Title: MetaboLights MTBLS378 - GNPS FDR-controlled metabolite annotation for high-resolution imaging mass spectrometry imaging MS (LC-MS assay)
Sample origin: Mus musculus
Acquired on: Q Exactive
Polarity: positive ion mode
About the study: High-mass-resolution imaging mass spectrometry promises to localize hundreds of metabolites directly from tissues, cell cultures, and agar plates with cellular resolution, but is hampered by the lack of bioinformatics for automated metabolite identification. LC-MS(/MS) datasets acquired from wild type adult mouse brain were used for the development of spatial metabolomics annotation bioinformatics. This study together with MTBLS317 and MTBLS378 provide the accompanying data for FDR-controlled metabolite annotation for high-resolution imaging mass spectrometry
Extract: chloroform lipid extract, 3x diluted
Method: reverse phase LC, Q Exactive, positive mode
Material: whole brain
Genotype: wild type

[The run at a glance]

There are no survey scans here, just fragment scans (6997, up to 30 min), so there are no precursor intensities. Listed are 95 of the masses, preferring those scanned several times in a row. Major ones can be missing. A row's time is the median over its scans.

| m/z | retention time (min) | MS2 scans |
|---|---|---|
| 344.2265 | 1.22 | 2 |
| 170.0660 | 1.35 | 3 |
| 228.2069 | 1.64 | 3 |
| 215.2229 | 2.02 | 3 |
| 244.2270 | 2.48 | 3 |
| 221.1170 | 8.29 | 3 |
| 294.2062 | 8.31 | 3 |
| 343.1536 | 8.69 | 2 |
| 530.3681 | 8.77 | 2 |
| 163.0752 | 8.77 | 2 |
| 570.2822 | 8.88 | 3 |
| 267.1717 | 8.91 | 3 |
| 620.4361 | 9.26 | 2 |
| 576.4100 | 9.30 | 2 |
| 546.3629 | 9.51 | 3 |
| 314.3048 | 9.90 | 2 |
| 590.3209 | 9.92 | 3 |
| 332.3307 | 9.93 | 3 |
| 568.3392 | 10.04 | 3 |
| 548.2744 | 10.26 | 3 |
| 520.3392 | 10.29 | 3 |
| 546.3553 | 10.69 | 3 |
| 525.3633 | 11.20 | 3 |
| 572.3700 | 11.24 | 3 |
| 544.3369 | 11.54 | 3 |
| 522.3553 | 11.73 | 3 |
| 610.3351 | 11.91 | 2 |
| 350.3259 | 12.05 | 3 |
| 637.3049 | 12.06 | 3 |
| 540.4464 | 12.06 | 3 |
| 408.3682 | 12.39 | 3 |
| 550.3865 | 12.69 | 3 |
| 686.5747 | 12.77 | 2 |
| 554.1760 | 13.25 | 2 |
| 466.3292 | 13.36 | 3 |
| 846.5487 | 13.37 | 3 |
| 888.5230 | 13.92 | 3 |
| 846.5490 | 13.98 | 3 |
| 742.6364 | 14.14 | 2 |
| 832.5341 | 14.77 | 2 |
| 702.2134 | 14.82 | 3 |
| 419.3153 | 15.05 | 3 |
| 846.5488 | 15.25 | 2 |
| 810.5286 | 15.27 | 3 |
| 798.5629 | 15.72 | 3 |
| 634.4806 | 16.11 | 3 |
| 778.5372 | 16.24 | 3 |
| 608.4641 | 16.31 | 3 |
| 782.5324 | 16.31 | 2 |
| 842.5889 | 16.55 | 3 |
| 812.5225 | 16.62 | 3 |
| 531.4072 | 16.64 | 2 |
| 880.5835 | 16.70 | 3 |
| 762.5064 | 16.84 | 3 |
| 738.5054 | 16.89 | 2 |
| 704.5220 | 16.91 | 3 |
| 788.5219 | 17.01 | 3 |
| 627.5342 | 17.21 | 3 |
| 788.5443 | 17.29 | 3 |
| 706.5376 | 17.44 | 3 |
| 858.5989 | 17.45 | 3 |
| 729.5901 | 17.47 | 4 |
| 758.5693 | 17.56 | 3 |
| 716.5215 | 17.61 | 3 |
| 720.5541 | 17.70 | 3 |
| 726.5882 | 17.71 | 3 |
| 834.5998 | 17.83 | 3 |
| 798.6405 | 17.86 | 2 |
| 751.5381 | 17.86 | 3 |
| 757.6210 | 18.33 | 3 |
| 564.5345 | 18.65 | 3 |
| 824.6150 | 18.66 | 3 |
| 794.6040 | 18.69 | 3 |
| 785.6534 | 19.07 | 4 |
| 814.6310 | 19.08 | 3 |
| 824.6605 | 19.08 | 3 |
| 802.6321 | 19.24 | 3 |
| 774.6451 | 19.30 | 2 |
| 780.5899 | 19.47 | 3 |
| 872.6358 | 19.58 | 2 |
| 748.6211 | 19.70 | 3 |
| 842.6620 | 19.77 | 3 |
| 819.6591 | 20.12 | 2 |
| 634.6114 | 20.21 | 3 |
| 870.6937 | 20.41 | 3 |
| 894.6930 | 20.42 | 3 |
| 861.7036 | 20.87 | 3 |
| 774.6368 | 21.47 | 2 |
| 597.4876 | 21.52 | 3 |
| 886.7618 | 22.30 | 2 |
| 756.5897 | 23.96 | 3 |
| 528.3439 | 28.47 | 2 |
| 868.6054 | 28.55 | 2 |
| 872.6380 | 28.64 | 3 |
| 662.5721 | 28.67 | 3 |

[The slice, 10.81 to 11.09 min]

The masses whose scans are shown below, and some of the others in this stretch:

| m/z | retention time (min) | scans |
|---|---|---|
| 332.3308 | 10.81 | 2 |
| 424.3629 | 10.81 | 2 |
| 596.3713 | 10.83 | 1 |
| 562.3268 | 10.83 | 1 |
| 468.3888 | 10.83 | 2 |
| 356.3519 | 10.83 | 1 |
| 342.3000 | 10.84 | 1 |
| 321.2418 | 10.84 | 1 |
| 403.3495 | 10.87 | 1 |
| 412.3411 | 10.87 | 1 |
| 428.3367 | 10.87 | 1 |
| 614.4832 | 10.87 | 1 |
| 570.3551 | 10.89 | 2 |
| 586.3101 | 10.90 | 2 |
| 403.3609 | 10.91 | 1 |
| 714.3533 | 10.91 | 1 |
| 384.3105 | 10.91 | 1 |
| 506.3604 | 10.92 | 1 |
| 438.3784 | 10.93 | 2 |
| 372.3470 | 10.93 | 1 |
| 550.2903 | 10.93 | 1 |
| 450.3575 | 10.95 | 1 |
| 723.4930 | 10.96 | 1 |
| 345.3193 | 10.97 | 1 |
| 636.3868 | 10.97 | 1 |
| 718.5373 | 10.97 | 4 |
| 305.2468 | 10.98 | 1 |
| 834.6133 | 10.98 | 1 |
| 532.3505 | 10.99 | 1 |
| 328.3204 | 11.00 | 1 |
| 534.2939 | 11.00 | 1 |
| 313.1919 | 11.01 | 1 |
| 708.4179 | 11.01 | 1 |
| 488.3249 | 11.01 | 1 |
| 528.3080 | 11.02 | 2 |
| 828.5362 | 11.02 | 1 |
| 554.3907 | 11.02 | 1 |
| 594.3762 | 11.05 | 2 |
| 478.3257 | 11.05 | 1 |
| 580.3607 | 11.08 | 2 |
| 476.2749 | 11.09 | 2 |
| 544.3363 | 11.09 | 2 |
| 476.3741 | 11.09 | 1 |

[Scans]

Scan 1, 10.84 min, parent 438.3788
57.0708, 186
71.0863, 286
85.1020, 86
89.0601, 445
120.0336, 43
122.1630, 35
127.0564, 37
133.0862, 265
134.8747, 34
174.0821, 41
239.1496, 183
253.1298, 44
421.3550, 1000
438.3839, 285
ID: C23H52NO6+; most likely C23H48O6 as [M+NH4]+. No structure assigned. Confidence 0.95.
Assigned peaks: 438.3839: C23H52NO6+ (precursor) | 421.3550: C23H49O6+ loss of NH3 | 239.1496: C10H23O6+ loss of C13H29N | 85.1020: C6H13+ | 71.0863: C5H11+ | 57.0708: C4H9+

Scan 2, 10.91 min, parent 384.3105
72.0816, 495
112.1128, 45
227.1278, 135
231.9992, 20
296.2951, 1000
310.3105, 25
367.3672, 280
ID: Ion formula probably C22H42NO4+. Confidence 0.87.
Assigned peaks: 296.2951: C19H38NO+ loss of C3H4O3 | 227.1278: C12H19O4+ loss of C10H23N | 112.1128: C7H14N+ | 72.0816: C4H10N+

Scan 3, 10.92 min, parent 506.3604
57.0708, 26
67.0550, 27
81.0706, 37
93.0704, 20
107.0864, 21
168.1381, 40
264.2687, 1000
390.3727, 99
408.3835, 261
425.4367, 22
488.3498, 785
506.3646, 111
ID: Probably CerP 26:1;O2, C26H52NO6P, as [M+H]+.

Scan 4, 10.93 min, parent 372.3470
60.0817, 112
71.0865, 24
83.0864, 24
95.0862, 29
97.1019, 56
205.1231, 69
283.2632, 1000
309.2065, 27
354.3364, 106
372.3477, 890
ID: [M]+ of C22H46NO3; a weak lead is 2-hexadecanoyloxyethyl-(2-hydroxyethyl)-dimethylazanium, CCCCCCCCCCCCCCCC(=O)OCC[N+](C)(C)CCO or something close to it. Confidence 0.70.
Assigned peaks: 372.3477: C22H46NO3+ (precursor) | 283.2632: C18H35O2+ loss of C4H11NO | 97.1019: C7H13+ | 60.0817: C3H10N+

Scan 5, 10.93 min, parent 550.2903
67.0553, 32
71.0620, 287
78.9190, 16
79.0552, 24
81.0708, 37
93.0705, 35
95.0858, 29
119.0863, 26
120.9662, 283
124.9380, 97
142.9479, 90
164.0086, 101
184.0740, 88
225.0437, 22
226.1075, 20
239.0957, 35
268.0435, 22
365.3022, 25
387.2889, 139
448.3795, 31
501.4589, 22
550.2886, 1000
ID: Fragments with one fitting formula: 119.0863 C9H11+, 95.0858 C7H11+, 93.0705 C7H9+, 81.0708 C6H9+, 79.0552 C6H7+. No confident formula. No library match.

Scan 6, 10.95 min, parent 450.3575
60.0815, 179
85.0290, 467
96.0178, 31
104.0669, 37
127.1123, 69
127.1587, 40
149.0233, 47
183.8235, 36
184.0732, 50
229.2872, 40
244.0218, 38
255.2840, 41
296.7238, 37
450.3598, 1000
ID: Ion formula probably C27H48NO4+. Confidence 0.85.
Assigned peaks: 450.3598: C27H48NO4+ (precursor) | 149.0233: C8H5O3+ | 127.1123: C8H15O+ | 85.0290: C4H5O2+ | 60.0815: C3H10N+

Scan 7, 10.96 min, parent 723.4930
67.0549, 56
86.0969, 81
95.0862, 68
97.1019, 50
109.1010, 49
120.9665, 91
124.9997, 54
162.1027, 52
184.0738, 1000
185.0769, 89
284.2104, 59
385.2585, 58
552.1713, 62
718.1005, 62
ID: Fragments with one fitting formula: 162.1027 C9H12N3+, 97.1019 C7H13+, 95.0862 C7H11+, 86.0969 C5H12N+, 67.0549 C5H7+. No confident formula. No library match.

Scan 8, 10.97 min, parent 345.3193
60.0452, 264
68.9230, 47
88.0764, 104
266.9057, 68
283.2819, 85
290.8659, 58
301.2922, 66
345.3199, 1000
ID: Fragments with one fitting formula: 88.0764 C4H10NO+, 60.0452 C2H6NO+. No confident formula. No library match.

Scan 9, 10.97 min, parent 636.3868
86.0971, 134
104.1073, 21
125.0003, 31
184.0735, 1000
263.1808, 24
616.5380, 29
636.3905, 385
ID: The ion is C31H59NO10P+. Confidence 0.98.
Assigned peaks: 636.3905: C31H59NO10P+ (precursor) | 86.0971: C5H12N+

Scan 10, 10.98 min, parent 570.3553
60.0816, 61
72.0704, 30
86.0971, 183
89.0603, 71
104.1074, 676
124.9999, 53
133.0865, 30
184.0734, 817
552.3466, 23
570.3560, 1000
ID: lysophosphatidylcholine; LPC 22:5; C30H52NO7P; [M+H]+. Double-bond position and branching are not determined.
Assigned peaks: 570.3560: C30H53NO7P+ (precursor) | 124.9999: C2H6O4P+ | 104.1074: C5H14NO+ | 86.0971: C5H12N+ | 60.0816: C3H10N+

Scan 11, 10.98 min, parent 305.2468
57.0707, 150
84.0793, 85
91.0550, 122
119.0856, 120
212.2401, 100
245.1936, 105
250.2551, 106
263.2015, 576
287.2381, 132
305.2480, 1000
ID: The ion is best explained as C20H33O2+.
Assigned peaks: 305.2480: C20H33O2+ (precursor) | 287.2381: C20H31O+ loss of H2O | 263.2015: C17H27O2+ loss of C3H6 | 119.0856: C9H11+ loss of C11H22O2 | 91.0550: C7H7+ | 57.0707: C4H9+

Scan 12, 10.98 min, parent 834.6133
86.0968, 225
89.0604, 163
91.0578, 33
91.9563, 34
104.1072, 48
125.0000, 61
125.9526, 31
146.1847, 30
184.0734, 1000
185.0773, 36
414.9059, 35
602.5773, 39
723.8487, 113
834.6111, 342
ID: Fragments with one fitting formula: 89.0604 C4H9O2+, 86.0968 C5H12N+. No confident formula. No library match.

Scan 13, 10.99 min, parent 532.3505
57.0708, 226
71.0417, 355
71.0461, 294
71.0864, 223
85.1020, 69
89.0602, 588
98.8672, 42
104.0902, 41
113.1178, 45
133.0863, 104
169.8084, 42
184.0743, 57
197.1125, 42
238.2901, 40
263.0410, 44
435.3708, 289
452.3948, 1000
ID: Precursor loses SO3 to 452.3948. Fragments with one fitting formula: 133.0863 C6H13O3+, 89.0602 C4H9O2+, 85.1020 C6H13+, 71.0864 C5H11+. No confident formula. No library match.

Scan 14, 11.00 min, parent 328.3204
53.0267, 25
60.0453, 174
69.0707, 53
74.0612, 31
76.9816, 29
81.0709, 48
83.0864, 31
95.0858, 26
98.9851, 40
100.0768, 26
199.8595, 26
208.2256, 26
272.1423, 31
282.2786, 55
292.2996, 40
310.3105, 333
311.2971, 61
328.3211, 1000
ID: C20H42NO2+; most likely C20H41NO2 as [M+H]+. No structure assigned. Confidence 0.78.
Assigned peaks: 328.3211: C20H42NO2+ (precursor) | 310.3105: C20H40NO+ loss of H2O | 100.0768: C5H10NO+ | 95.0858: C7H11+ | 83.0864: C6H11+ | 81.0709: C6H9+ | 74.0612: C3H8NO+ | 69.0707: C5H9+ | 60.0453: C2H6NO+

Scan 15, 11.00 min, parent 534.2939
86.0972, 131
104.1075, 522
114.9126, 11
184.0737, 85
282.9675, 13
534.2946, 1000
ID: Fragments with one fitting formula: 104.1075 C5H14NO+, 86.0972 C5H12N+. No confident formula. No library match.

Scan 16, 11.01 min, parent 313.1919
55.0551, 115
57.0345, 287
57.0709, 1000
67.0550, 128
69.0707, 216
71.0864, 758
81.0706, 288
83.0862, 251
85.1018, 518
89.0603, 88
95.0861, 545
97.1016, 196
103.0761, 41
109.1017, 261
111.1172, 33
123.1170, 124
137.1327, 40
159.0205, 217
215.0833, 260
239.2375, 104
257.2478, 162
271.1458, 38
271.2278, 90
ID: Ion formula probably C17H30O3P+. A better scan would help confirm this. Confidence 0.70.
Assigned peaks: 215.0833: C10H16O3P+ loss of C7H14 | 159.0205: C6H8O3P+ loss of C11H22 | 137.1327: C10H17+ loss of C7H13O3P | 123.1170: C9H15+ loss of C8H15O3P | 109.1017: C8H13+ | 97.1016: C7H13+ | 95.0861: C7H11+ | 85.1018: C6H13+ | 83.0862: C6H11+ | 81.0706: C6H9+ | 71.0864: C5H11+ | 69.0707: C5H9+ | 67.0550: C5H7+ | 57.0709: C4H9+ | 55.0551: C4H7+

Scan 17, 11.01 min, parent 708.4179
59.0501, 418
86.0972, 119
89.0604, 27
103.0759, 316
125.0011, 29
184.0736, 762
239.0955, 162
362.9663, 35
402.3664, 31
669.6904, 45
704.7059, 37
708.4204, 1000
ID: Fragments with one fitting formula: 103.0759 C5H11O2+, 86.0972 C5H12N+. No confident formula. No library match.

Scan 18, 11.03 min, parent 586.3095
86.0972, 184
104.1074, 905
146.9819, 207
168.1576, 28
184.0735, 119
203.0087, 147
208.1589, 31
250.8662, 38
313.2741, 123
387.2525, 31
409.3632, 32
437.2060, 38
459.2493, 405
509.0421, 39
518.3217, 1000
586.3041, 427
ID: Fragments with one fitting formula: 104.1074 C5H14NO+, 86.0972 C5H12N+. No confident formula. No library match.

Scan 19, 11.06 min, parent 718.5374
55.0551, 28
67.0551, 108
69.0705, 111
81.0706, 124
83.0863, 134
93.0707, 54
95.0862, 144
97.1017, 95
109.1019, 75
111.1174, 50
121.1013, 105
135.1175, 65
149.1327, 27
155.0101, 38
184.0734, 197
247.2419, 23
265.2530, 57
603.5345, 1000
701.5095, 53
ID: The ion is C39H77NO8P+.

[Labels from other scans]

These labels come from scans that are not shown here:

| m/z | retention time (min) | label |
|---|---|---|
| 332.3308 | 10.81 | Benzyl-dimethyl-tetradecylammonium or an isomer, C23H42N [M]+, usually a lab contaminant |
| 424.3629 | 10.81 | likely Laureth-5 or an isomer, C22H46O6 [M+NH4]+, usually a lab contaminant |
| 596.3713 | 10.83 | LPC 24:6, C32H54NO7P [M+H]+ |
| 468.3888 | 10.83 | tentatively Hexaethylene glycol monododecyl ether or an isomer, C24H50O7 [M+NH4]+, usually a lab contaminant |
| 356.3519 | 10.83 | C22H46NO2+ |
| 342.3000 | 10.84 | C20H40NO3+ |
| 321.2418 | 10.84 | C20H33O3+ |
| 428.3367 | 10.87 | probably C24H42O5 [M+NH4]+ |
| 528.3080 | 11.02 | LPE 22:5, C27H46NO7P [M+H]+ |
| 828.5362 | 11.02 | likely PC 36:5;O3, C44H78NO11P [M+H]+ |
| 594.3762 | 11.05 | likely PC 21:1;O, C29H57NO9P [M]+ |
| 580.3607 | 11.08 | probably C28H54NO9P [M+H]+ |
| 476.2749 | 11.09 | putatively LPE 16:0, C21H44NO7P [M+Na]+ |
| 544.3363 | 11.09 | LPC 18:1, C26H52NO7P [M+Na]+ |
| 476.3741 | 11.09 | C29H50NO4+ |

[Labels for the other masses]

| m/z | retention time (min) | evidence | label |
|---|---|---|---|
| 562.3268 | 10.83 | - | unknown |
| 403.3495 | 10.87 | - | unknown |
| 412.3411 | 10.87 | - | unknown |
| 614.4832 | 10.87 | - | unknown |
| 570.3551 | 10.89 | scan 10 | LPC 22:5, C30H52NO7P [M+H]+ |
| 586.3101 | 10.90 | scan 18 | unknown |
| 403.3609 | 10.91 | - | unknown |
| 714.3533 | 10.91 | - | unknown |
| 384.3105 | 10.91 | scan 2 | tentatively C22H42NO4+ |
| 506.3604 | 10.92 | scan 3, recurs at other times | likely CerP 26:1;O2, C26H52NO6P [M+H]+, often an added standard (perhaps background, or a peak's tail) |
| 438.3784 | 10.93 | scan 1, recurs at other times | probably C23H48O6 [M+NH4]+ (perhaps background, or a peak's tail) |
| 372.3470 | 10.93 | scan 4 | tentatively 2-hexadecanoyloxyethyl-(2-hydroxyethyl)-dimethylazanium or an isomer, C22H46NO3 [M]+ |
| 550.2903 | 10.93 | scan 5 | unknown |
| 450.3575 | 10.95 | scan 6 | tentatively C27H48NO4+ |
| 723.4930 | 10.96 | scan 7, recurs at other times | unknown (perhaps background, or a peak's tail) |
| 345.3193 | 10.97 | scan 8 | unknown |
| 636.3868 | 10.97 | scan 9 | C31H59NO10P+ |
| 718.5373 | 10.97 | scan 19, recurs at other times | probably C39H77NO8P+ (perhaps background, or a peak's tail) |
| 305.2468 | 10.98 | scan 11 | C20H33O2+ |
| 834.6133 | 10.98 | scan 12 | unknown |
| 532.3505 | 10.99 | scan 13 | unknown |
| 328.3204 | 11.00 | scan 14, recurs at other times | probably C20H41NO2 [M+H]+ (perhaps background, or a peak's tail) |
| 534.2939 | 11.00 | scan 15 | unknown |
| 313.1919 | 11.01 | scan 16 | tentatively C17H30O3P+ |
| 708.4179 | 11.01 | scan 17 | unknown |
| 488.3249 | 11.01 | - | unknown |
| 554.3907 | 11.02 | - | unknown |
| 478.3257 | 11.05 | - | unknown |